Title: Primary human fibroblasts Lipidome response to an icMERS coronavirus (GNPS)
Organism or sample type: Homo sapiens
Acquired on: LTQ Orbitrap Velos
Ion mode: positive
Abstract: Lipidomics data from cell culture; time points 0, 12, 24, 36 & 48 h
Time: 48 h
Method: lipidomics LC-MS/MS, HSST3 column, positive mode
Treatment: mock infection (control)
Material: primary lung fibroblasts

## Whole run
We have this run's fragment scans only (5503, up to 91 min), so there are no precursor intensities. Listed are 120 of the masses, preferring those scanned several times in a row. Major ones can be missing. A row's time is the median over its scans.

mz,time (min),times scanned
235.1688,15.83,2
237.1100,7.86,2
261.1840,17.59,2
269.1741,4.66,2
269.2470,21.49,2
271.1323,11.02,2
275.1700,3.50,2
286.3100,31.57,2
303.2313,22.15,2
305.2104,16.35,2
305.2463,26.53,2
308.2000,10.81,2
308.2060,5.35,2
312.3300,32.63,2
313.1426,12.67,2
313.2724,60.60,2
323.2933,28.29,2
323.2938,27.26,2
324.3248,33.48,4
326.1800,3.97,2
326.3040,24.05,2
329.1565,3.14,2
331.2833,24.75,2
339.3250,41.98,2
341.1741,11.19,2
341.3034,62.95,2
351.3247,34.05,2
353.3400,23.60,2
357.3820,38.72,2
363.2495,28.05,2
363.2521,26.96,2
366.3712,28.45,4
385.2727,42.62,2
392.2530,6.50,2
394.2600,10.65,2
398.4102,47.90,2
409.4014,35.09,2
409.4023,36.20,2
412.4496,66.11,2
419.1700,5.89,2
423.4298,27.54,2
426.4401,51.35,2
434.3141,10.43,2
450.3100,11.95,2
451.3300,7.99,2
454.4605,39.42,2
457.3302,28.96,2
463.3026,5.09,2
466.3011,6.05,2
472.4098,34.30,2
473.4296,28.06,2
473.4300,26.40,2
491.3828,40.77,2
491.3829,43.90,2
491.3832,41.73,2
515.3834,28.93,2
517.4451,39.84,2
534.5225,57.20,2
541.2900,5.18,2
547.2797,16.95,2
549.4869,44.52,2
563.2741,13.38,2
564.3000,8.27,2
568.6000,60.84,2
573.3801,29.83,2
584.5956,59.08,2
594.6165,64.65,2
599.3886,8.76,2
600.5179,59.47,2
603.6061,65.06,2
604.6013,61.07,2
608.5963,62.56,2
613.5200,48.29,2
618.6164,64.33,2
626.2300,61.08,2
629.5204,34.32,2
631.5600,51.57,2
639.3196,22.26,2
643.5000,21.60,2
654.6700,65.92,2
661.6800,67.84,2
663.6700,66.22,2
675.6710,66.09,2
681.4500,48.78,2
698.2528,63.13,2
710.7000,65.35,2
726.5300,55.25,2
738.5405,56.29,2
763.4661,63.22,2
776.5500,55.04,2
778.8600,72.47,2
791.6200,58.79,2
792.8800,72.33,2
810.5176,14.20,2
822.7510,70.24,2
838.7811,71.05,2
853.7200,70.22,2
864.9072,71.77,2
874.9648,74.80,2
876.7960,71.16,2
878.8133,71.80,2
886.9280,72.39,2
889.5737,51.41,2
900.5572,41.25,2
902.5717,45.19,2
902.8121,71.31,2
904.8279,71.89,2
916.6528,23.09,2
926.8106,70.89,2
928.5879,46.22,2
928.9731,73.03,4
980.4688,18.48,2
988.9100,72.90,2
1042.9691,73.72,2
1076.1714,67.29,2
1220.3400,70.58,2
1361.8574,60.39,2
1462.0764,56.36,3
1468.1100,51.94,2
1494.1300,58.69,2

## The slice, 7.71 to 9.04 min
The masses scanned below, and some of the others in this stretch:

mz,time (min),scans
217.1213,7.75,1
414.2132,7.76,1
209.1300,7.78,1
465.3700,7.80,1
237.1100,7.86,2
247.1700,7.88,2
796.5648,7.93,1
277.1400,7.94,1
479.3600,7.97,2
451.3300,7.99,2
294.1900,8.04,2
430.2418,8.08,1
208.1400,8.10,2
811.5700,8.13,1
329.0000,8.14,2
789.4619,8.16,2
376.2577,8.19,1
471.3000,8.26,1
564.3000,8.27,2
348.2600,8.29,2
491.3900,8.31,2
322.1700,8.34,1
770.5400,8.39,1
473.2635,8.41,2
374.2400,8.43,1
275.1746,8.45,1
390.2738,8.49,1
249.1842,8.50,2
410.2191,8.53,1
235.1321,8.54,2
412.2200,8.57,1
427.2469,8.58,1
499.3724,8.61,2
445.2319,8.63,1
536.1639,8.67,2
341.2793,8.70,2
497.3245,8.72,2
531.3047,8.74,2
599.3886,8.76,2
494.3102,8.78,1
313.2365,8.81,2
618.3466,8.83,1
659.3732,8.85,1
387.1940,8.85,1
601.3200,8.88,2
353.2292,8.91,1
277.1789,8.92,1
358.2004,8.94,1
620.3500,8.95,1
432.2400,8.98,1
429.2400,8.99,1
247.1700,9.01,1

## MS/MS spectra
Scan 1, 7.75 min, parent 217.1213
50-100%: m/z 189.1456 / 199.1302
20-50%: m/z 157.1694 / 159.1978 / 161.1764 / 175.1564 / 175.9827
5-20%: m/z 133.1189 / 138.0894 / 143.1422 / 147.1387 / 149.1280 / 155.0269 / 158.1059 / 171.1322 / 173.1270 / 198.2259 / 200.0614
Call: Ion formula probably C14H17O2+. A better scan would help confirm this. Some main peaks are unassigned, so the spectrum may be mixed.

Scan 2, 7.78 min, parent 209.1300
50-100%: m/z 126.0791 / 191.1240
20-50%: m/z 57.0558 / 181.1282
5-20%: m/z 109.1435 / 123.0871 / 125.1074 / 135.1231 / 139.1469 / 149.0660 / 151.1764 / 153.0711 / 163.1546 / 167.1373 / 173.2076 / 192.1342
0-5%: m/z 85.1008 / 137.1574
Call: Fragments with one fitting formula: 163.1546 C6H19N4O+, 125.1074 C7H13N2+.

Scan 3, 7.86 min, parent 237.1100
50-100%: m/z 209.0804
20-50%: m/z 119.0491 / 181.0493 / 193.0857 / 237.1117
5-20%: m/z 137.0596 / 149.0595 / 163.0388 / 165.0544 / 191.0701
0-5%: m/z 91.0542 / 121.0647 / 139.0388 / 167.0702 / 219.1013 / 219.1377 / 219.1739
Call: Likely formula C13H16O4 ([M+H]+, ion C13H17O4+). Estimated probability 0.75.
Peaks:
  91.0542 C7H7+
  119.0491 C8H7O+
  121.0647 C8H9O+
  137.0596 C8H9O2+
  149.0595 C9H9O2+ (C4H8O2 lost)
  163.0388 C9H7O3+ (C4H10O lost)
  165.0544 C9H9O3+ (C4H8O lost)
  167.0702 C9H11O3+ (C4H6O lost)
  181.0493 C9H9O4+ (C4H8 lost)
  191.0701 C11H11O3+ (C2H6O lost)
  193.0857 C11H13O3+ (C2H4O lost)
  209.0804 C11H13O4+ (C2H4 lost)
  237.1117 C13H17O4+ precursor

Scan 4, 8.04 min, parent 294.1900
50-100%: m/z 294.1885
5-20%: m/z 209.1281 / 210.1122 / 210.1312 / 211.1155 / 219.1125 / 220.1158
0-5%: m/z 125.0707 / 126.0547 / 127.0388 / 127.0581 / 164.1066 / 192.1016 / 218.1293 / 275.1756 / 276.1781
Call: Fragments with one fitting formula: 125.0707 C6H9N2O+.

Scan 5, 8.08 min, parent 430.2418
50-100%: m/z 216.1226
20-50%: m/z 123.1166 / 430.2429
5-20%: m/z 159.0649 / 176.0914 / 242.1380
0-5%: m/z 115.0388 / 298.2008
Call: Likely COC(=O)CCC(=O)OCCN1C(C)(C)CC(OC(=O)CCC(=O)OC)CC1(C)C (C21H35NO8, [M+H]+). Estimated probability 0.76. Class: Carboxylic acids and derivatives.
Chance of each structure for C21H35NO8 [M+H]+:
  COC(=O)CCC(=O)OCCN1C(C)(C)CC(OC(=O)CCC(=O)OC)CC1(C)C: 76%
  not listed: 24%
Peaks:
  115.0388 C5H7O3+
  123.1166 C9H15+
  159.0649 C7H11O4+
  176.0914 C7H14NO4+
  216.1226 C10H18NO4+
  242.1380 C12H20NO4+
  430.2429 C21H36NO8+ precursor

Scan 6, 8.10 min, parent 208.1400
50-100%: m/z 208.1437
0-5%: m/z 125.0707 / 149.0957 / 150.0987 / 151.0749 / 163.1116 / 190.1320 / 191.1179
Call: No annotation.

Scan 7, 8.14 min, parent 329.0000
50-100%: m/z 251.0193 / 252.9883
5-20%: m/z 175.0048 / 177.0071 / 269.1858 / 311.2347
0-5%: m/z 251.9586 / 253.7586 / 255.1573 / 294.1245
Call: Ion formula C10H14KN2O4S2+; adduct and structure open. A better scan would help confirm this.

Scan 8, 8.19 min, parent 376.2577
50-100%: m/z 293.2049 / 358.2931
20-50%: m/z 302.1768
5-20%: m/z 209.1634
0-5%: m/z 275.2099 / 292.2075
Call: Ion formula probably C21H34N3O3+. This ion alone may not settle the call.

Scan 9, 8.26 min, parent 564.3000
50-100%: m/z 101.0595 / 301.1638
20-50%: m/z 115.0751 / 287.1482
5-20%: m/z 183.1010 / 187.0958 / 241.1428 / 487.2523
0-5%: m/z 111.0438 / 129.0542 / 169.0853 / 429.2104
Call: Likely formula C26H42O12 ([M+NH4]+, ion C26H46NO12+). Estimated probability 0.95. Class: Carboxylic acids and derivatives.
Peaks:
  101.0595 C5H9O2+
  115.0751 C6H11O2+
  183.1010 C10H15O3+
  187.0958 C9H15O4+
  241.1428 C13H21O4+
  287.1482 C14H23O6+
  301.1638 C15H25O6+
  487.2523 C24H39O10+ (C2H7NO2 lost)

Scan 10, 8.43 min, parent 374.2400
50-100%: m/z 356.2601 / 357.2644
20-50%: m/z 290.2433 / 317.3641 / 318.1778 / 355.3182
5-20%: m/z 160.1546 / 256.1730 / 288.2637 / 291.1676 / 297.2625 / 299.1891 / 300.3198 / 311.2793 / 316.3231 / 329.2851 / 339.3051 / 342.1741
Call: Precursor loses C4H8 to 318.1778. Fragments with one fitting formula: 160.1546 C6H18N5+.

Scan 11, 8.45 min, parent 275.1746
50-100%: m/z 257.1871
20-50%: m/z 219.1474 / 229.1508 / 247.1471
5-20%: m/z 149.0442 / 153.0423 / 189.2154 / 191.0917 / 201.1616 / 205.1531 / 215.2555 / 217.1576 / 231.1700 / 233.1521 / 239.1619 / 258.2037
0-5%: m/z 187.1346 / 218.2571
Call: Ion formula probably C16H23N2O2+. A better scan would help confirm this. Some main peaks are unassigned, so the spectrum may be mixed.

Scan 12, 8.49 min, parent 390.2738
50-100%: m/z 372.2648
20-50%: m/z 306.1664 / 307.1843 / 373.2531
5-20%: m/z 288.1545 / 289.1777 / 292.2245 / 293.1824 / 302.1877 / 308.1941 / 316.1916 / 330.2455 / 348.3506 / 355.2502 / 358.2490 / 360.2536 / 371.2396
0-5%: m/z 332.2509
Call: Ion formula probably C22H36N3O3+.

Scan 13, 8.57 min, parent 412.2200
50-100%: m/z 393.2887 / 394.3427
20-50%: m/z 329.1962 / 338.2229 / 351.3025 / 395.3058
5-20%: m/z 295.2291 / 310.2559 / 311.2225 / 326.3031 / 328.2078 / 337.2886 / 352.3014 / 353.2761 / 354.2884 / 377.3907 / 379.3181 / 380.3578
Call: Unassigned.

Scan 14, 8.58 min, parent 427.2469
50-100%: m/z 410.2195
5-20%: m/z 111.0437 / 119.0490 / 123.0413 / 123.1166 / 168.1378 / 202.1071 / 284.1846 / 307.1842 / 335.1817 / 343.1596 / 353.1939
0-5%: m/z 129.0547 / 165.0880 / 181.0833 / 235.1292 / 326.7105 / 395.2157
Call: Precursor loses NH3 to 410.2195. Fragments with one fitting formula: 123.1166 C9H15+.

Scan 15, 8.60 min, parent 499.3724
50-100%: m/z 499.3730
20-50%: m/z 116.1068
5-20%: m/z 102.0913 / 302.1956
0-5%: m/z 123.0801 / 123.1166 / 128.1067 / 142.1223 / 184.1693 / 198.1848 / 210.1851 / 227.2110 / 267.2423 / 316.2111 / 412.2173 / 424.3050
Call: Likely formula C27H50N2O6 ([M+H]+, ion C27H51N2O6+). Estimated probability 0.95.
Peaks:
  102.0913 C5H12NO+
  116.1068 C6H14NO+
  123.0801 C8H11O+
  123.1166 C9H15+
  142.1223 C8H16NO+
  184.1693 C11H22NO+
  198.1848 C12H24NO+
  267.2423 C16H31N2O+
  302.1956 C15H28NO5+
  316.2111 C16H30NO5+
  424.3050 C24H42NO5+ (C3H9NO lost)
  499.3730 C27H51N2O6+ precursor

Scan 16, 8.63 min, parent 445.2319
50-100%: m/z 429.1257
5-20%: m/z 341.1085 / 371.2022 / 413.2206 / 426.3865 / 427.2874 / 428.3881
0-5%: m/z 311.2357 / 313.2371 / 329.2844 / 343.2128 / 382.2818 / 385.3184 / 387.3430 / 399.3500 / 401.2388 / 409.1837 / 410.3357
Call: Likely siloxane background ion. A better scan would help confirm this. Estimated probability 0.93.

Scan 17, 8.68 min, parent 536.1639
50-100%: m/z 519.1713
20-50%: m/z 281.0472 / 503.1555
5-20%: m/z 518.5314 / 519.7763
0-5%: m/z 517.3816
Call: Likely siloxane background ion. A better scan would help confirm this. Estimated probability 0.93.

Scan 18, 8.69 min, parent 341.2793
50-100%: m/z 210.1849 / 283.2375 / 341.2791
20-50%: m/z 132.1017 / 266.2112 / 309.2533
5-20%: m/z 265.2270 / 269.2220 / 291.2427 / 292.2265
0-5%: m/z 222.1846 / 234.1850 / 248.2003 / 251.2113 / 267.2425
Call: Precursor loses CH4O to 309.2533. Fragments with one fitting formula: 132.1017 C6H14NO2+. Candidate ion formulas, none certain: C19H37N2O3+, score 0.44.

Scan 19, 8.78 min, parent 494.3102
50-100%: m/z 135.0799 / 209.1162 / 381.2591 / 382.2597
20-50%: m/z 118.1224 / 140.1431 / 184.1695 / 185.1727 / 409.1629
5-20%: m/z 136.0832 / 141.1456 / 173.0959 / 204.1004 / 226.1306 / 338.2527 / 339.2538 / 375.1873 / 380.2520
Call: Ion formula probably C27H44NO7+. Estimated probability 0.51.
Peaks:
  118.1224 C6H16NO+
  135.0799 C9H11O+
  140.1431 C9H18N+
  173.0959 C12H13O+
  184.1695 C11H22NO+
  204.1004 C12H14NO2+
  209.1162 C12H17O3+
  338.2527 C16H36NO6+
  339.2538 C20H35O4+
  382.2597 C21H36NO5+

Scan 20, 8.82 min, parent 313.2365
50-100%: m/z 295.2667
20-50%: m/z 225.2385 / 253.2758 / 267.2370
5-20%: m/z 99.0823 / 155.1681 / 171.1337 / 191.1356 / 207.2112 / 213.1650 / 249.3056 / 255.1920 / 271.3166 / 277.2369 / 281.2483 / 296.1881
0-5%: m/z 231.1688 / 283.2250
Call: Ion formula probably C18H33O4+. Some main peaks are unassigned, so the spectrum may be mixed.

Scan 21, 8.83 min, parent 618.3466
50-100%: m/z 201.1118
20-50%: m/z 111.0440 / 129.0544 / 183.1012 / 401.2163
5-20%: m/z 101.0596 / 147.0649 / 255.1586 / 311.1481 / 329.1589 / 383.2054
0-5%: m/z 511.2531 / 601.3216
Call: Likely (AA-BD)3 cyclic, O=C1CCCCC(=O)OCCCCOC(=O)CCCCC(=O)OCCCCOC(=O)CCCCC(=O)OCCCCO1 (C30H48O12, [M+NH4]+). Estimated probability 0.82. Class: Carboxylic acids and derivatives.
Chance of each structure for C30H48O12 [M+NH4]+:
  (AA-BD)3 cyclic, O=C1CCCCC(=O)OCCCCOC(=O)CCCCC(=O)OCCCCOC(=O)CCCCC(=O)OCCCCO1: 82%
  not listed: 18%
Peaks:
  101.0596 C5H9O2+
  111.0440 C6H7O2+
  129.0544 C6H9O3+
  147.0649 C6H11O4+
  183.1012 C10H15O3+
  201.1118 C10H17O4+
  255.1586 C14H23O4+
  311.1481 C16H23O6+
  329.1589 C16H25O7+
  383.2054 C20H31O7+
  401.2163 C20H33O8+

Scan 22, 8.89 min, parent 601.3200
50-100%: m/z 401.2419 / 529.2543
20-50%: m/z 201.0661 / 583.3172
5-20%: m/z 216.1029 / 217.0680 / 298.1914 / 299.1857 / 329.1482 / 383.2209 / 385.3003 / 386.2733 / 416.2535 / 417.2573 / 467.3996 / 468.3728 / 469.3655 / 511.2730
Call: Elutes with scan 21, and the two masses fit one molecule, C30H48O12, as [M+NH4]+ there and [M+H]+ here. The ion is then C30H49O12+.

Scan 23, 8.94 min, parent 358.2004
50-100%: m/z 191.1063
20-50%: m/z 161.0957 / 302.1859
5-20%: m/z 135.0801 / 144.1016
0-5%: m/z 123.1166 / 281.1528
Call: Ion formula C21H28NO4+; adduct and structure open. Estimated probability 1.00. Class: Benzene and substituted derivatives.
Peaks:
  135.0801 C9H11O+
  161.0957 C11H13O+
  191.1063 C12H15O2+
  302.1859 C19H26O3+•

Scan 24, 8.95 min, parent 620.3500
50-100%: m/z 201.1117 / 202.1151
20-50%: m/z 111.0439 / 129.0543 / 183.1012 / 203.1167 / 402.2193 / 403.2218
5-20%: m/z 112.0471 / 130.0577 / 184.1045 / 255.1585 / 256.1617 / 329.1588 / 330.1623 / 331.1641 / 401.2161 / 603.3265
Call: Precursor loses NH3 to 603.3265. Fragments with one fitting formula: 111.0439 C6H7O2+.

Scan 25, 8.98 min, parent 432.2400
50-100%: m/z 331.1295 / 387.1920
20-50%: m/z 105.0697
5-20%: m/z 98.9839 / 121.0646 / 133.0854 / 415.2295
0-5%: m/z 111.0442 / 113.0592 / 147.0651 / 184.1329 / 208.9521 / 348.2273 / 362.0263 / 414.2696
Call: Fragments with one fitting formula: 121.0646 C8H9O+, 105.0697 C8H9+.

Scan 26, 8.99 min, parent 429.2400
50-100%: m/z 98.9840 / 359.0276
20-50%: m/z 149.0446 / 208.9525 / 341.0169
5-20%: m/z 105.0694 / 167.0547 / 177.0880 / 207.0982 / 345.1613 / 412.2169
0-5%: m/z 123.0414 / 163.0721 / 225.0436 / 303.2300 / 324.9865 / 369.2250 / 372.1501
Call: Likely siloxane background ion. Estimated probability 0.95.

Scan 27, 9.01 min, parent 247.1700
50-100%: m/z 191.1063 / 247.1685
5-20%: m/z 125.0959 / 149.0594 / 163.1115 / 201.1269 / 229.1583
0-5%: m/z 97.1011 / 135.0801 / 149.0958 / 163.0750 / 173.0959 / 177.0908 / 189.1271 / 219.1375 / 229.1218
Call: Likely formula C16H22O2 ([M+H]+, ion C16H23O2+). Estimated probability 0.77.
Peaks:
  97.1011 C7H13+
  125.0959 C8H13O+
  135.0801 C9H11O+
  149.0594 C9H9O2+ (C7H14 lost)
  163.1115 C11H15O+ (C5H8O lost)
  191.1063 C12H15O2+ (C4H8 lost)
  201.1269 C14H17O+ (C2H6O lost)
  229.1583 C16H21O+ (H2O lost)
  247.1685 C16H23O2+ precursor

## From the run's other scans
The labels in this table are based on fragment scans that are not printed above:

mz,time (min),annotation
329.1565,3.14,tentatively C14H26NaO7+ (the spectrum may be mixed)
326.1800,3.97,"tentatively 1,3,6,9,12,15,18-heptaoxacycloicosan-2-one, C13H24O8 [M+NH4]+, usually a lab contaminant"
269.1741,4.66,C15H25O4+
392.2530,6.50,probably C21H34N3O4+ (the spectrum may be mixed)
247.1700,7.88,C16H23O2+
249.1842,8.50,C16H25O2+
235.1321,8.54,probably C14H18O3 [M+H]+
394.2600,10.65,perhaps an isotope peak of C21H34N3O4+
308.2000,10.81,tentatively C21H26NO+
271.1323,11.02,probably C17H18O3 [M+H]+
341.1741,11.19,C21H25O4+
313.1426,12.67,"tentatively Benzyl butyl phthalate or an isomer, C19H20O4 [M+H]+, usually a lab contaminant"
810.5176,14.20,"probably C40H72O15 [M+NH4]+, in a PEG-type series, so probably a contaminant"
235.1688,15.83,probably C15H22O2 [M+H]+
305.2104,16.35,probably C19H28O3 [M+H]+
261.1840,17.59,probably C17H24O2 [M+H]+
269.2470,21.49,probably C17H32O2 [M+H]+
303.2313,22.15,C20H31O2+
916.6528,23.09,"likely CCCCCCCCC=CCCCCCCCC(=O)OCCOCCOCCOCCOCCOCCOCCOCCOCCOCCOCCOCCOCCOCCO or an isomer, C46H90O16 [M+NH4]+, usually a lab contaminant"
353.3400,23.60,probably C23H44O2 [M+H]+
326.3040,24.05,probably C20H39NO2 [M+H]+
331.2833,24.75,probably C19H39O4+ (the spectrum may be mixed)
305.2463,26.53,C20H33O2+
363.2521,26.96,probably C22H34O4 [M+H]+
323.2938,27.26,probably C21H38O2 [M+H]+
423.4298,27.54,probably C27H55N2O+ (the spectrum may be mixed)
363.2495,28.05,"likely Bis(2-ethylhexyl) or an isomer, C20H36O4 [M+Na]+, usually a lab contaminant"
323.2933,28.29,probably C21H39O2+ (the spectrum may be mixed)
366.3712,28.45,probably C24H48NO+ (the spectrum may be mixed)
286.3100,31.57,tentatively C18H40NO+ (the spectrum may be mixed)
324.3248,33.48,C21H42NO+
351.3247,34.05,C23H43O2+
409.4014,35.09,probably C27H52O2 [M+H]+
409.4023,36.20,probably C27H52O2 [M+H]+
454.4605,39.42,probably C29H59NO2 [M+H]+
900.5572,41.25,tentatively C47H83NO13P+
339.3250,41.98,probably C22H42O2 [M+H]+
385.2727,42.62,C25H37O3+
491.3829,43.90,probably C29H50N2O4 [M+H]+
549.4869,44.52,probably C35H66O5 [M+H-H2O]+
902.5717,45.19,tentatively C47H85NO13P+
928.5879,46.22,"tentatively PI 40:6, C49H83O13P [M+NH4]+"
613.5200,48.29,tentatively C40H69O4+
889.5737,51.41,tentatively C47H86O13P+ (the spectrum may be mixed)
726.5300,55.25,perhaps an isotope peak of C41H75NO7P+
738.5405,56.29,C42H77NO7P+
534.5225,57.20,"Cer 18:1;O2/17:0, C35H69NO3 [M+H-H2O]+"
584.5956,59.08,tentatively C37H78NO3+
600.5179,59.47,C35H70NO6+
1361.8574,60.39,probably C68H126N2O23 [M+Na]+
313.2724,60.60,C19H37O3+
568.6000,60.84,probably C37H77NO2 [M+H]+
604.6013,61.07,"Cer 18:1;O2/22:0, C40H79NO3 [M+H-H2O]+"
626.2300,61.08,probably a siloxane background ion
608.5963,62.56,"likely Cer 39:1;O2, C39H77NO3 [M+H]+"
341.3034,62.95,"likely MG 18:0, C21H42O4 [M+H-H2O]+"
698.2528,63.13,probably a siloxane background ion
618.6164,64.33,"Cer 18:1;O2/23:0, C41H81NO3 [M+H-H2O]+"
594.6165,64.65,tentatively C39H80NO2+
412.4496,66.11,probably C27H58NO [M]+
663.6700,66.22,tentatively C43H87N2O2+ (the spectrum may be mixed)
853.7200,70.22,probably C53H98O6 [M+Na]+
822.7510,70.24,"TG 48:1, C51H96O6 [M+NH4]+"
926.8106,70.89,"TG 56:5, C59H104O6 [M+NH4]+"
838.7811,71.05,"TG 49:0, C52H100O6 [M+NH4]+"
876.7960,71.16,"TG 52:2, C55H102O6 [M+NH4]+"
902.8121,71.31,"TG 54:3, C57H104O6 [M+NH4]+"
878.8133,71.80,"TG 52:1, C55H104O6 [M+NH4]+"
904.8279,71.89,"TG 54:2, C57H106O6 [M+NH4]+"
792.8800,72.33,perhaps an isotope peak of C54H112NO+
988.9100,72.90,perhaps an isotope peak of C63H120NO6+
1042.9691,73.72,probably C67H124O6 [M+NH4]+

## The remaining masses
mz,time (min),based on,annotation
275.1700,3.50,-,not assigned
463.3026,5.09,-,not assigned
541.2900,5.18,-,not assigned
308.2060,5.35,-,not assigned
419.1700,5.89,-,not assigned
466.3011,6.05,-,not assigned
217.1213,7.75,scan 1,tentatively C14H17O2+ (the spectrum may be mixed)
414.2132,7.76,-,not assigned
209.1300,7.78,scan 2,not assigned
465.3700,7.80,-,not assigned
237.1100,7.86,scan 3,probably C13H16O4 [M+H]+
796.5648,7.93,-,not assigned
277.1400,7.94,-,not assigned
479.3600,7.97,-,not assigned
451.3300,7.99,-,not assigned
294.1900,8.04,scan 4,not assigned
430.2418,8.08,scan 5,"likely COC(=O)CCC(=O)OCCN1C(C)(C)CC(OC(=O)CCC(=O)OC)CC1(C)C, C21H35NO8 [M+H]+, usually a lab contaminant"
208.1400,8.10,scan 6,not assigned
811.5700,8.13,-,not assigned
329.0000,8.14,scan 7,probably C10H14KN2O4S2+
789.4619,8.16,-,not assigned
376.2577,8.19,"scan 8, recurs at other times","tentatively C21H34N3O3+ (perhaps background, or a peak's tail)"
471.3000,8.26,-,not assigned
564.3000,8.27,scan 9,probably C26H42O12 [M+NH4]+
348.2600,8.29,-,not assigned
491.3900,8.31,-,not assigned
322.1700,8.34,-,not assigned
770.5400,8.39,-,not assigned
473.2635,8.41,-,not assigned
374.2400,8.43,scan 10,not assigned
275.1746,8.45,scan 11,tentatively C16H23N2O2+ (the spectrum may be mixed)
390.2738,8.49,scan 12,tentatively C22H36N3O3+
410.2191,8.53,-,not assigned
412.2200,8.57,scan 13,not assigned
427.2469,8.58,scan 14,not assigned
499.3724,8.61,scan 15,probably C27H50N2O6 [M+H]+
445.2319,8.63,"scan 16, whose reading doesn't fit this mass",not assigned
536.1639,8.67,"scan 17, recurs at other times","probably a siloxane background ion (perhaps background, or a peak's tail)"
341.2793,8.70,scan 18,not assigned
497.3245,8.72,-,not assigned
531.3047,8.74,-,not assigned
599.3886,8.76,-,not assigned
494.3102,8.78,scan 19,tentatively C27H44NO7+
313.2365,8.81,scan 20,tentatively C18H33O4+ (the spectrum may be mixed)
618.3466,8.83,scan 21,"likely (AA-BD)3 cyclic, C30H48O12 [M+NH4]+, usually a lab contaminant"
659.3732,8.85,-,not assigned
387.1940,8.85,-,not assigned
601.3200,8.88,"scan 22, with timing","probably [M+H]+ of the molecule that gives 618.3466 (likely (AA-BD)3 cyclic), usually a lab contaminant"
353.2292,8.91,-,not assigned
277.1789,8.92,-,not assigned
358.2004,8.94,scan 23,C21H28NO4+
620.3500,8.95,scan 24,not assigned
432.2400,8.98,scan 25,not assigned
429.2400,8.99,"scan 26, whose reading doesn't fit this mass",not assigned
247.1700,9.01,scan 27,probably C16H22O2 [M+H]+
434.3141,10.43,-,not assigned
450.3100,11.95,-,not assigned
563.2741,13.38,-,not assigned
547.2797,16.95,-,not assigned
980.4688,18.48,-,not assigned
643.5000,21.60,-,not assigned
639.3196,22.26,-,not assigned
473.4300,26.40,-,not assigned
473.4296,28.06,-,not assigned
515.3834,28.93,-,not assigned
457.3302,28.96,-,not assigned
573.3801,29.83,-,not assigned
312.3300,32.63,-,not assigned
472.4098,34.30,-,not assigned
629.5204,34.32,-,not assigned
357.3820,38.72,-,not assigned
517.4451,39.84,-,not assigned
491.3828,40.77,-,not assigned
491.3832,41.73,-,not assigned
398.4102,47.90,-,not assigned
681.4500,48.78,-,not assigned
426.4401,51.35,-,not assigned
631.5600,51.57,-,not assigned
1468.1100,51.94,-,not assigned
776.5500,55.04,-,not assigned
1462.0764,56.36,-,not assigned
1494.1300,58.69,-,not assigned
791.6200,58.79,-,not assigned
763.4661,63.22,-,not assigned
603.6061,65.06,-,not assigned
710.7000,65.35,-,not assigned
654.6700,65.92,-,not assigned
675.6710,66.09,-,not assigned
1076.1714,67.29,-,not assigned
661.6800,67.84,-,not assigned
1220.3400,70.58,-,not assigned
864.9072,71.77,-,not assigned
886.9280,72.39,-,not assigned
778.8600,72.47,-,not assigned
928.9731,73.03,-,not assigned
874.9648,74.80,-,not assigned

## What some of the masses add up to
- At 8.83 min, 2 masses probably come from one molecule, likely (AA-BD)3 cyclic (C30H48O12), usually a lab contaminant: 618.3466 [M+NH4]+ and 601.3200 [M+H]+.